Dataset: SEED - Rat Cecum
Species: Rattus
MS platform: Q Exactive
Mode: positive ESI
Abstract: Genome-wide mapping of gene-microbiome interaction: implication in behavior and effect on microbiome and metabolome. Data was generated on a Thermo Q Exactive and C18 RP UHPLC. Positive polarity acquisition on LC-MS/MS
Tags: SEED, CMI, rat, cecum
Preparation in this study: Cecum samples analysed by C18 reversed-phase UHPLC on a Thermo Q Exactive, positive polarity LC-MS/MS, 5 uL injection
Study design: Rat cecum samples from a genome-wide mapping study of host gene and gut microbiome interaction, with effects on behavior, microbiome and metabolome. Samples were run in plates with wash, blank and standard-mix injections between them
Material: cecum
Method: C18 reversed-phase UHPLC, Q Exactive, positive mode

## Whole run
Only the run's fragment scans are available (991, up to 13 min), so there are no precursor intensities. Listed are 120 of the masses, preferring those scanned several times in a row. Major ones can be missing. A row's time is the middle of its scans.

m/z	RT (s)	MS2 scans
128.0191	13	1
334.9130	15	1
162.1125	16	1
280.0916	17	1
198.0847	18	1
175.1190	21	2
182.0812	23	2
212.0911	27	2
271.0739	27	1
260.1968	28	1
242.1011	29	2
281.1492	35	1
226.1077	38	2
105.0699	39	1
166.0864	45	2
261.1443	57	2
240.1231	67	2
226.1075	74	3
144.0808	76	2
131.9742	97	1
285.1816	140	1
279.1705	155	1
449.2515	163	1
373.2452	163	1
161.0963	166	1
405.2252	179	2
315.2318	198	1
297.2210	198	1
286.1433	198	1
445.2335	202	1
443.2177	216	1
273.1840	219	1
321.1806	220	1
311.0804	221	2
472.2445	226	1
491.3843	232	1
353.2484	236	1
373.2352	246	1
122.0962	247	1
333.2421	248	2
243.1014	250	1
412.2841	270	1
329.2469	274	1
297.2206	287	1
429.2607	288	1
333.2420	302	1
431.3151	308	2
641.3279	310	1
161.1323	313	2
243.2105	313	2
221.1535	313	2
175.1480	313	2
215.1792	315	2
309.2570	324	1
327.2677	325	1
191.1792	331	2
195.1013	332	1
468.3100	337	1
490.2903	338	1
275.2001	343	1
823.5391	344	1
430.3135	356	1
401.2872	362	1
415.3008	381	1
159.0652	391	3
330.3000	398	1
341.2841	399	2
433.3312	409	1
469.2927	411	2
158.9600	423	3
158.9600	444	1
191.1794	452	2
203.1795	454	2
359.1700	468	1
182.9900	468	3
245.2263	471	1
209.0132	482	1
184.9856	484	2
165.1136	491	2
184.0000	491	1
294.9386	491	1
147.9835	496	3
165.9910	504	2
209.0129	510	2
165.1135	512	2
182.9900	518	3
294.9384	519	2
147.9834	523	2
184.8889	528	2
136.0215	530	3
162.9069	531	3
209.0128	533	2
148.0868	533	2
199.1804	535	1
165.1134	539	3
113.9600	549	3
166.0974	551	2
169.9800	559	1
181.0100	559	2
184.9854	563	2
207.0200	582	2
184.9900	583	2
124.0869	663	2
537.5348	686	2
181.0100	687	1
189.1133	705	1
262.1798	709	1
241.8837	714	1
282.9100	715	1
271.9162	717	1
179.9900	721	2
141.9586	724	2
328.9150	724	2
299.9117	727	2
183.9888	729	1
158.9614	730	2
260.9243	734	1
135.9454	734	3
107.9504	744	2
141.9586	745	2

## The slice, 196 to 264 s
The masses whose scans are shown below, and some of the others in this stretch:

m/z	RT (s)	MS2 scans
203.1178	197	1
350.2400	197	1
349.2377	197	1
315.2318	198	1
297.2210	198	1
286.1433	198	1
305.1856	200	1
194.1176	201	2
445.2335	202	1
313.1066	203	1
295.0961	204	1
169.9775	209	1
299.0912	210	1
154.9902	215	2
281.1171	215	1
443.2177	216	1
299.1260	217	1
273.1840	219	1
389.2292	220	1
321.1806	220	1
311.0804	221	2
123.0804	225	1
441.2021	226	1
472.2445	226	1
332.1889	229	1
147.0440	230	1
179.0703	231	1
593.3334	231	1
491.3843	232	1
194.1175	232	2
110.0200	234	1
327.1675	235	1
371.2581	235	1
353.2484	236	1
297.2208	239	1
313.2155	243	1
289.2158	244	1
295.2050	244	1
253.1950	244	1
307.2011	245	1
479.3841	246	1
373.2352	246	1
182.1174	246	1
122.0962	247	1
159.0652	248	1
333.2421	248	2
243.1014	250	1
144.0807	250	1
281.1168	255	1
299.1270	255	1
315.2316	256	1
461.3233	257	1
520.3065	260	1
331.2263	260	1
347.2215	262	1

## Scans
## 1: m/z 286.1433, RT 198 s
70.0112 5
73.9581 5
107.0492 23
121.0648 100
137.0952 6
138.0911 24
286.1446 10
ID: Likely 3-(4-hydroxyphenyl)-N-[2-(4-hydroxyphenyl)ethyl]propanamide, O=C(CCc1ccc(O)cc1)NCCc1ccc(O)cc1 (C17H19NO3, [M+H]+). Confidence 0.72. Class: Phenols.
Annotated peaks:
- m/z 107.0492 C7H7O+ hydroxybenzyl
- m/z 121.0648 C8H9O+ (*CCc1ccc(O)cc1)
- m/z 137.0952 C9H13O+
- m/z 138.0911 C8H12NO+ (*NCCc1ccc(O)cc1)
- m/z 286.1446 C17H20NO3+ precursor
Candidates for C17H19NO3 [M+H]+, with the chance of each:
- 3-(4-hydroxyphenyl)-N-[2-(4-hydroxyphenyl)ethyl]propanamide, O=C(CCc1ccc(O)cc1)NCCc1ccc(O)cc1 (72%)
- something else (28%)

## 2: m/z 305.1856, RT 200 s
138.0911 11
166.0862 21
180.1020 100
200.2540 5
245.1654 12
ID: Best ion formula, uncertain: C17H25N2O3+. Confidence 0.75.
Annotated peaks:
- m/z 138.0911 C8H12NO+
- m/z 166.0862 C9H12NO2+
- m/z 180.1020 C10H14NO2+
- m/z 245.1654 C15H21N2O+ (C2H4O2 lost)
Candidates for C17H24N2O3 [M+H]+, with the chance of each:
- methyl (2S)-2-(cyclohexylcarbamoylamino)-3-phenylpropanoate, COC(=O)C(Cc1ccccc1)NC(=O)NC1CCCCC1 (11%)
- something else (89%)

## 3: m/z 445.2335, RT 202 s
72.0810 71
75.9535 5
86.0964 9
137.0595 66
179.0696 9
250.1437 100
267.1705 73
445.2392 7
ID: [M+H]+ of C24H32N2O6; best candidate, uncertain: JBIR-94, COc1cc(CCC(=O)NCCCCNC(=O)CCc2ccc(O)c(OC)c2)ccc1O. Confidence 0.69. Class: Phenols.
Annotated peaks:
- m/z 72.0810 C4H10N+
- m/z 86.0964 C5H12N+
- m/z 137.0595 C8H9O2+
- m/z 179.0696 C10H11O3+
- m/z 250.1437 C14H20NO3+
- m/z 267.1705 C14H23N2O3+
Candidates for C24H32N2O6 [M+H]+, with the chance of each:
- JBIR-94, COc1cc(CCC(=O)NCCCCNC(=O)CCc2ccc(O)c(OC)c2)ccc1O (69%)
- something else (31%)

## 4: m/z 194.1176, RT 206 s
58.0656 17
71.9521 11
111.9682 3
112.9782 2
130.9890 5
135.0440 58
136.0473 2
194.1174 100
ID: C11H16NO2+; most likely C11H16NO2 as [M]+. No structure assigned. Confidence 0.80.
Annotated peaks:
- m/z 58.0656 C3H8N+
- m/z 135.0440 C8H7O2+ (C3H9N lost)
- m/z 194.1174 C11H16NO2+ precursor
Candidates for C11H16NO2 [M]+, with the chance of each:
- (4-carboxyphenyl)methyl-trimethylazanium, C[N+](C)(C)Cc1ccc(C(=O)O)cc1 (48%)
- (3-carboxyphenyl)methyl-trimethylazanium, C[N+](C)(C)Cc1cccc(C(=O)O)c1 (3%)
- something else (49%)

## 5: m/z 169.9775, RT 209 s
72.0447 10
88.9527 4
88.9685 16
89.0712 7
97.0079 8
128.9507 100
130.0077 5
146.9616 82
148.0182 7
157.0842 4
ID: Likely inorganic or metal-containing ion. Confidence 0.80.

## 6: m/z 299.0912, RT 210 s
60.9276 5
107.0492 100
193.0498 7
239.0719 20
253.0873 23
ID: C17H15O5+; most likely C17H14O5 as [M+H]+. No structure assigned. Confidence 0.85.
Annotated peaks:
- m/z 107.0492 C7H7O+
- m/z 193.0498 C10H9O4+
Candidates for C17H14O5 [M+H]+, with the chance of each:
- O=C1C=C(c2ccc(O)cc2O)C(Cc2ccc(O)cc2)O1 (49%)
- O=C(O)C=C1c2ccc(O)cc2OC1Cc1ccc(O)cc1 (4%)
- O=C1OC(Cc2ccc(O)cc2)C(c2ccc(O)cc2)=C1O (3%)
- something else (44%)

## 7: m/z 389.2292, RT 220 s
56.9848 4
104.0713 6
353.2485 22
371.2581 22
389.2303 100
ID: The ion is C21H34NaO5+. This scan alone may not settle the call.

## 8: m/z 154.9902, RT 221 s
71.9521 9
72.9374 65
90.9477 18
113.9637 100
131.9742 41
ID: Likely inorganic or metal-containing ion. Confidence 0.80.

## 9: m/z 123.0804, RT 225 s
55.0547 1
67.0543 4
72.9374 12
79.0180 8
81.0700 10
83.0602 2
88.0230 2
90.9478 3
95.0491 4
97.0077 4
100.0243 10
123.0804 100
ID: C8H11O+; most likely C8H10O as [M+H]+. No structure assigned.

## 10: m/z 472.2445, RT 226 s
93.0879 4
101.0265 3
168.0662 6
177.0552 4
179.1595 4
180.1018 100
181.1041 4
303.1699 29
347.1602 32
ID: By mass alone: 168.0662 C8H10NO3+. Formula candidates: C25H34N3O6+, score 0.16.

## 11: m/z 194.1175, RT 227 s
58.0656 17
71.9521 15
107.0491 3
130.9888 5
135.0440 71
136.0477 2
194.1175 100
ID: C11H16NO2+; most likely C11H16NO2 as [M]+. No structure assigned. Confidence 0.80.
Annotated peaks:
- m/z 58.0656 C3H8N+
- m/z 107.0491 C7H7O+ (C4H9NO lost)
- m/z 135.0440 C8H7O2+ (C3H9N lost)
- m/z 194.1175 C11H16NO2+ precursor
Candidates for C11H16NO2 [M]+, with the chance of each:
- (4-carboxyphenyl)methyl-trimethylazanium, C[N+](C)(C)Cc1ccc(C(=O)O)cc1 (48%)
- (3-carboxyphenyl)methyl-trimethylazanium, C[N+](C)(C)Cc1cccc(C(=O)O)c1 (3%)
- something else (49%)

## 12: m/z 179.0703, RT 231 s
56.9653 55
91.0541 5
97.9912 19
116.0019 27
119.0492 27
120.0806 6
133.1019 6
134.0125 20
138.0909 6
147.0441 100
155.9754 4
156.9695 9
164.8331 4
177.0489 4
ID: Likely Methyl 4-hydroxycinnamate, COC(=O)C=Cc1ccc(O)cc1 (C10H10O3, [M+H]+). Confidence 0.72.
Annotated peaks:
- m/z 91.0541 C7H7+ benzyl/tropylium
- m/z 119.0492 C8H7O+ (*C=Cc1ccc(O)cc1)
- m/z 147.0441 C9H7O2+ coumaroyl acylium
Candidates for C10H10O3 [M+H]+, with the chance of each:
- Methyl 4-hydroxycinnamate, COC(=O)C=Cc1ccc(O)cc1 (72%)
- something else (28%)

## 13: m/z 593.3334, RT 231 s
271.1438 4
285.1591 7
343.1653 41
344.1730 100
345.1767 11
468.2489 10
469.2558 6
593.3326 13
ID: C33H45N4O6+; most likely C33H44N4O6 as [M+H]+. No structure assigned. Confidence 0.74. Class: Tetrapyrroles and derivatives.
Annotated peaks:
- m/z 271.1438 C16H19N2O2+
- m/z 285.1591 C17H21N2O2+
- m/z 343.1653 C19H23N2O4+
- m/z 344.1730 C19H24N2O4+•
- m/z 468.2489 C26H34N3O5+
- m/z 593.3326 C33H45N4O6+ precursor
Candidates for C33H44N4O6 [M+H]+, with the chance of each:
- CCC1=C(C)C(Cc2[nH]c(C=C3N=C(CC4NC(=O)C(C)C4CC)C(C)=C3CCC(=O)O)c(CCC(=O)O)c2C)NC1=O (in silico) (16%)
- something else (84%)

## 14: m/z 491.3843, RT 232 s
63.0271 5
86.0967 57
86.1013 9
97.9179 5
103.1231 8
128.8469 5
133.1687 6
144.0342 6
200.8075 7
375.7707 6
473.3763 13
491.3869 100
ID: C29H51N2O4+; most likely C29H50N2O4 as [M+H]+. No structure assigned. Confidence 0.86. Class: Steroids and steroid derivatives. This scan alone may not settle the call.
Annotated peaks:
- m/z 86.0967 C5H12N+
- m/z 103.1231 C5H15N2+
- m/z 491.3869 C29H51N2O4+ precursor
Candidates for C29H50N2O4 [M+H]+, with the chance of each:
- CC(CCC(=O)NCCCCCN)C1CCC2C3C(=O)CC4CC(O)CCC4(C)C3CC(O)C12C (in silico) (18%)
- something else (82%)

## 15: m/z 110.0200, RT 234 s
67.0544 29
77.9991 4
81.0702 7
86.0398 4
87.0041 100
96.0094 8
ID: Likely inorganic or metal-containing ion. This scan alone may not settle the call. Confidence 0.90.

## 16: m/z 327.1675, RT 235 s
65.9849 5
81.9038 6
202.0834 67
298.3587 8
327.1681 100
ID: C17H24N2NaO3+; most likely C17H24N2O3 as [M+Na]+. No structure assigned. Confidence 0.82.
Annotated peaks:
- m/z 202.0834 C10H13NNaO2+
- m/z 327.1681 C17H24N2NaO3+ precursor

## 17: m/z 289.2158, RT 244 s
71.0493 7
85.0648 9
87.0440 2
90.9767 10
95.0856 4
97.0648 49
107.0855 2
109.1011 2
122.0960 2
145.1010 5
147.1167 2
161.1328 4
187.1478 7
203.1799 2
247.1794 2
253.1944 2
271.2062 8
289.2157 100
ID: The ion is C19H29O2+. Confidence 1.00.
Annotated peaks:
- m/z 71.0493 C4H7O+
- m/z 85.0648 C5H9O+
- m/z 95.0856 C7H11+
- m/z 97.0648 C6H9O+
- m/z 107.0855 C8H11+
- m/z 109.1011 C8H13+
- m/z 145.1010 C11H13+
- m/z 147.1167 C11H15+
- m/z 161.1328 C12H17+
- m/z 187.1478 C14H19+
- m/z 203.1799 C15H23+ (C4H6O2 lost)
- m/z 253.1944 C19H25+ (2 H2O lost)
- m/z 271.2062 C19H27O+ (H2O lost)
- m/z 289.2157 C19H29O2+ precursor

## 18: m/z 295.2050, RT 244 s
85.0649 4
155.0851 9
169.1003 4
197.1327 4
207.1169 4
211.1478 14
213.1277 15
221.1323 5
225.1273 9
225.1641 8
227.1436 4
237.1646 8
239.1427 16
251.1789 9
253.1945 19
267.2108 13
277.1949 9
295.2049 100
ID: The ion is C21H27O+. Confidence 0.92.
Annotated peaks:
- m/z 85.0649 C5H9O+
- m/z 155.0851 C12H11+
- m/z 169.1003 C13H13+
- m/z 197.1327 C15H17+ (C6H10O lost)
- m/z 207.1169 C16H15+ (C5H12O lost)
- m/z 211.1478 C16H19+ (C5H8O lost)
- m/z 213.1277 C15H17O+ (C6H10 lost)
- m/z 221.1323 C17H17+ (C4H10O lost)
- m/z 225.1273 C16H17O+ (C5H10 lost)
- m/z 225.1641 C17H21+ (C4H6O lost)
- m/z 227.1436 C16H19O+ (C5H8 lost)
- m/z 237.1646 C18H21+ (C3H6O lost)
- m/z 239.1427 C17H19O+ (C4H8 lost)
- m/z 251.1789 C19H23+ (C2H4O lost)
- m/z 253.1945 C19H25+ (C2H2O lost)
- m/z 267.2108 C20H27+ (CO lost)
- m/z 277.1949 C21H25+ (H2O lost)
- m/z 295.2049 C21H27O+ precursor

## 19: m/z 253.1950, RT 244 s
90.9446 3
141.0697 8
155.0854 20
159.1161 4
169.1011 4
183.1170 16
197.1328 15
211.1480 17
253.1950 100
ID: The ion is C19H25+. Confidence 1.00.
Annotated peaks:
- m/z 141.0697 C11H9+
- m/z 155.0854 C12H11+ (C7H14 lost)
- m/z 159.1161 C12H15+ (C7H10 lost)
- m/z 169.1011 C13H13+ (C6H12 lost)
- m/z 183.1170 C14H15+ (C5H10 lost)
- m/z 197.1328 C15H17+ (C4H8 lost)
- m/z 211.1480 C16H19+ (C3H6 lost)
- m/z 253.1950 C19H25+ precursor

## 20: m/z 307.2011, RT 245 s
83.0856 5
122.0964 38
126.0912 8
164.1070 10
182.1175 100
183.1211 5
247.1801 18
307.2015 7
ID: Best ion formula, uncertain: C17H27N2O3+. Confidence 0.51.
Annotated peaks:
- m/z 83.0856 C6H11+
- m/z 122.0964 C8H12N+
- m/z 126.0912 C7H12NO+
- m/z 164.1070 C10H14NO+
- m/z 182.1175 C10H16NO2+
- m/z 247.1801 C15H23N2O+ (C2H4O2 lost)
- m/z 307.2015 C17H27N2O3+ precursor

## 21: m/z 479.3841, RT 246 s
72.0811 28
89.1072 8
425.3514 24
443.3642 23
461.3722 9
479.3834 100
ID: Putrescine-CA, CC(CCC(=O)NCCCCN)C1CCC2C3C(O)CC4CC(O)CCC4(C)C3CC(O)C12C or a close isomer (C28H50N2O4, [M+H]+). Confidence 0.90.
Annotated peaks:
- m/z 72.0811 C4H10N+
- m/z 89.1072 C4H13N2+
- m/z 425.3514 C28H45N2O+ (3 H2O lost)
- m/z 443.3642 C28H47N2O2+ (2 H2O lost)
- m/z 461.3722 C28H49N2O3+ (H2O lost)
- m/z 479.3834 C28H51N2O4+ precursor
Candidates for C28H50N2O4 [M+H]+, with the chance of each:
- Putrescine-CA, CC(CCC(=O)NCCCCN)C1CCC2C3C(O)CC4CC(O)CCC4(C)C3CC(O)C12C (19%)
- CC(CCC(=O)NCCCCN)C1CCC2C3C(O)C(O)C4CC(O)CCC4(C)C3CCC12C (in silico) (7%)
- something else (74%)

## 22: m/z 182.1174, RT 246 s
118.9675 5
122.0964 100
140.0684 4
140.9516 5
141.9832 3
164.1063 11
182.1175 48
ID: C10H16NO2+; most likely C10H15NO2 as [M+H]+. No structure assigned. Confidence 0.98.
Annotated peaks:
- m/z 122.0964 C8H12N+ (C2H4O2 lost)
- m/z 164.1063 C10H14NO+ (H2O lost)
- m/z 182.1175 C10H16NO2+ precursor

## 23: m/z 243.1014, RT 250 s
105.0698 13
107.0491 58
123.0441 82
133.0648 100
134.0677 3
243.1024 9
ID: Putatively Equol (C15H14O3, [M+H]+): Oc1ccc(C2COc3cc(O)ccc3C2)cc1 Regioisomers cannot be ruled out by MS2.
Annotated peaks:
- m/z 105.0698 C8H9+
- m/z 107.0491 C7H7O+ hydroxybenzyl
- m/z 123.0441 C7H7O2+
- m/z 133.0648 C9H9O+
- m/z 243.1024 C15H15O3+ precursor

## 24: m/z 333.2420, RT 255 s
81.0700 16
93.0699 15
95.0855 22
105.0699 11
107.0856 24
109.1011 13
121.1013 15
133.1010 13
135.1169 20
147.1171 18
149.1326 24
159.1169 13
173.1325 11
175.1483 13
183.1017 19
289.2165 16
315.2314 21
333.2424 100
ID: The ion is C21H33O3+. Confidence 1.00.
Annotated peaks:
- m/z 81.0700 C6H9+
- m/z 93.0699 C7H9+
- m/z 95.0855 C7H11+
- m/z 105.0699 C8H9+
- m/z 107.0856 C8H11+
- m/z 109.1011 C8H13+
- m/z 121.1013 C9H13+
- m/z 133.1010 C10H13+
- m/z 135.1169 C10H15+
- m/z 147.1171 C11H15+
- m/z 149.1326 C11H17+
- m/z 159.1169 C12H15+
- m/z 173.1325 C13H17+
- m/z 175.1483 C13H19+
- m/z 183.1017 C10H15O3+
- m/z 289.2165 C19H29O2+ (C2H4O lost)
- m/z 315.2314 C21H31O2+ (H2O lost)
- m/z 333.2424 C21H33O3+ precursor

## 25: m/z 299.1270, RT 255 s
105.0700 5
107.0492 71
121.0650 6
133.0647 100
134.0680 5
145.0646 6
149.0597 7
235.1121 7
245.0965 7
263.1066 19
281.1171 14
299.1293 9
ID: Enterolactone, C18H18O4, [M+H]+, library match (level 2). SMILES c1c(O)cccc1CC1C(=O)OCC1Cc1cccc(O)c1.
Annotated peaks:
- m/z 105.0700 C8H9+
- m/z 107.0492 C7H7O+ (*Cc1cccc(O)c1)
- m/z 121.0650 C8H9O+
- m/z 133.0647 C9H9O+
- m/z 145.0646 C10H9O+
- m/z 149.0597 C9H9O2+
- m/z 235.1121 C17H15O+ (CH2O2 + H2O lost)
- m/z 245.0965 C18H13O+ (3 H2O lost)
- m/z 263.1066 C18H15O2+ (2 H2O lost)
- m/z 281.1171 C18H17O3+ (H2O lost)
- m/z 299.1293 C18H19O4+ precursor

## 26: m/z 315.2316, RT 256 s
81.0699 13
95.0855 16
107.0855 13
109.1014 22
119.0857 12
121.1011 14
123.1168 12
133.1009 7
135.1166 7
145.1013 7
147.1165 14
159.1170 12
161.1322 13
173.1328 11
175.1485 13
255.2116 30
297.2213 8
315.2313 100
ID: The ion is C21H31O2+. Confidence 1.00.
Annotated peaks:
- m/z 81.0699 C6H9+
- m/z 95.0855 C7H11+
- m/z 107.0855 C8H11+
- m/z 109.1014 C8H13+
- m/z 119.0857 C9H11+
- m/z 121.1011 C9H13+
- m/z 123.1168 C9H15+
- m/z 133.1009 C10H13+
- m/z 135.1166 C10H15+
- m/z 145.1013 C11H13+
- m/z 147.1165 C11H15+
- m/z 159.1170 C12H15+
- m/z 161.1322 C12H17+
- m/z 173.1328 C13H17+
- m/z 175.1485 C13H19+
- m/z 255.2116 C19H27+ (C2H4O2 lost)
- m/z 297.2213 C21H29O+ (H2O lost)
- m/z 315.2313 C21H31O2+ precursor

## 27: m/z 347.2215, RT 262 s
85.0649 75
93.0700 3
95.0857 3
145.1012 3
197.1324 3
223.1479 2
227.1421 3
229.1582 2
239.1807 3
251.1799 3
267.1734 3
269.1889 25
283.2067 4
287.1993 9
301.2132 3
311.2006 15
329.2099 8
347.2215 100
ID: C21H31O4+; most likely C21H30O4 as [M+H]+. No structure assigned. Confidence 0.96.
Annotated peaks:
- m/z 85.0649 C5H9O+
- m/z 251.1799 C19H23+
- m/z 267.1734 C19H23O+
- m/z 269.1889 C19H25O+ (C2H6O3 lost)
- m/z 283.2067 C20H27O+ (CH2O2 + H2O lost)
- m/z 311.2006 C21H27O2+ (2 H2O lost)
- m/z 329.2099 C21H29O3+ (H2O lost)
- m/z 347.2215 C21H31O4+ precursor
Candidates for C21H30O4 [M+H]+, with the chance of each:
- CC(=O)C1CCC2C3=CC(=O)C4CC(O)CCC4(C)C3C(O)CC12C (11%)
- CC(=O)C1CCC2C3=CC(=O)C4CC(O)C(O)CC4(C)C3CCC12C (6%)
- CC(=O)C1CCC2C3C(=O)C=C4CC(O)CCC4(C)C3C(O)CC12C (5%)
- CC(=O)C1CCC2C3CC(O)C4=CC(=O)CC(O)C4(C)C3CCC12C (4%)
- something else (74%)

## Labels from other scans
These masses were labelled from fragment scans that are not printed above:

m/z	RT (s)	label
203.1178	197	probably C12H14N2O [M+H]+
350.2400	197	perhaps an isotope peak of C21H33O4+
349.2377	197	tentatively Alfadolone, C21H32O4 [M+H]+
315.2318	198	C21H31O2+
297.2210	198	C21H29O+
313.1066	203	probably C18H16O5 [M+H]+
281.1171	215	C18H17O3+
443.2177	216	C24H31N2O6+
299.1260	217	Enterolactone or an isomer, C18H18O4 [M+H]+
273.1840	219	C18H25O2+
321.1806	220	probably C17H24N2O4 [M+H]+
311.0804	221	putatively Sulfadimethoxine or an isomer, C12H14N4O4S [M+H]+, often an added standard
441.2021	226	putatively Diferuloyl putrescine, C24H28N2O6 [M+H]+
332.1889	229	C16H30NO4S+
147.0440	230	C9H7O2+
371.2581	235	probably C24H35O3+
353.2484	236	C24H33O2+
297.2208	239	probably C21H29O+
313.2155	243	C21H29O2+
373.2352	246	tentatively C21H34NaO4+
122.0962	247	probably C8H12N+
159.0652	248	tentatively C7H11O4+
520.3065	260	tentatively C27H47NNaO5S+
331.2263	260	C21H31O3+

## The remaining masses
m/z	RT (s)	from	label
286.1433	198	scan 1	likely 3-(4-hydroxyphenyl)-N-[2-(4-hydroxyphenyl)ethyl]propanamide, C17H19NO3 [M+H]+
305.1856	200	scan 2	tentatively C17H25N2O3+
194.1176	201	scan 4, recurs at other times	probably C11H16NO2 [M]+ (perhaps background, or a peak's tail)
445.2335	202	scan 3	tentatively JBIR-94, C24H32N2O6 [M+H]+
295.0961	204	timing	probably [M+H-H2O]+ of the molecule that gives 313.1066 (C18H16O5)
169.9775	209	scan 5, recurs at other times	probably an inorganic or metal-containing ion (perhaps background, or a peak's tail)
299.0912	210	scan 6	probably C17H14O5 [M+H]+
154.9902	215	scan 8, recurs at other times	probably an inorganic or metal-containing ion (perhaps background, or a peak's tail)
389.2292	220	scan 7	probably C21H34NaO5+
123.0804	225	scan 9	probably C8H10O [M+H]+
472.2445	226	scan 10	not assigned
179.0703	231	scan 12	likely Methyl 4-hydroxycinnamate, C10H10O3 [M+H]+
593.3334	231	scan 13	probably C33H44N4O6 [M+H]+
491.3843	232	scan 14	probably C29H50N2O4 [M+H]+
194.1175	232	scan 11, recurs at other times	probably C11H16NO2 [M]+ (perhaps background, or a peak's tail)
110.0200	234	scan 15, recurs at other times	probably an inorganic or metal-containing ion (perhaps background, or a peak's tail)
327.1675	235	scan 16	probably C17H24N2O3 [M+Na]+
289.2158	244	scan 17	C19H29O2+
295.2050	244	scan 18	C21H27O+
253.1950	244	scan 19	C19H25+
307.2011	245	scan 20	tentatively C17H27N2O3+
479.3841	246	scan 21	Putrescine-CA or an isomer, C28H50N2O4 [M+H]+
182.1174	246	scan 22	probably C10H15NO2 [M+H]+
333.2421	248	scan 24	C21H33O3+
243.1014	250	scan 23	putatively Equol, C15H14O3 [M+H]+
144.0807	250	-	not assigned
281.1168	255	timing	probably [M+H-H2O]+ of the molecule that gives 299.1270 (putatively Enterolactone)
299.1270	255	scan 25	putatively Enterolactone, C18H18O4 [M+H]+
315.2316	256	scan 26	C21H31O2+
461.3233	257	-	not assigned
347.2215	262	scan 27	probably C21H30O4 [M+H]+

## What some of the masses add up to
- At 203 s, 2 masses probably come from one molecule, C18H16O5: 313.1066 [M+H]+ and 295.0961 [M+H-H2O]+.
- At 255 s, 2 masses probably come from one molecule, putatively Enterolactone (C18H18O4): 299.1270 [M+H]+ and 281.1168 [M+H-H2O]+.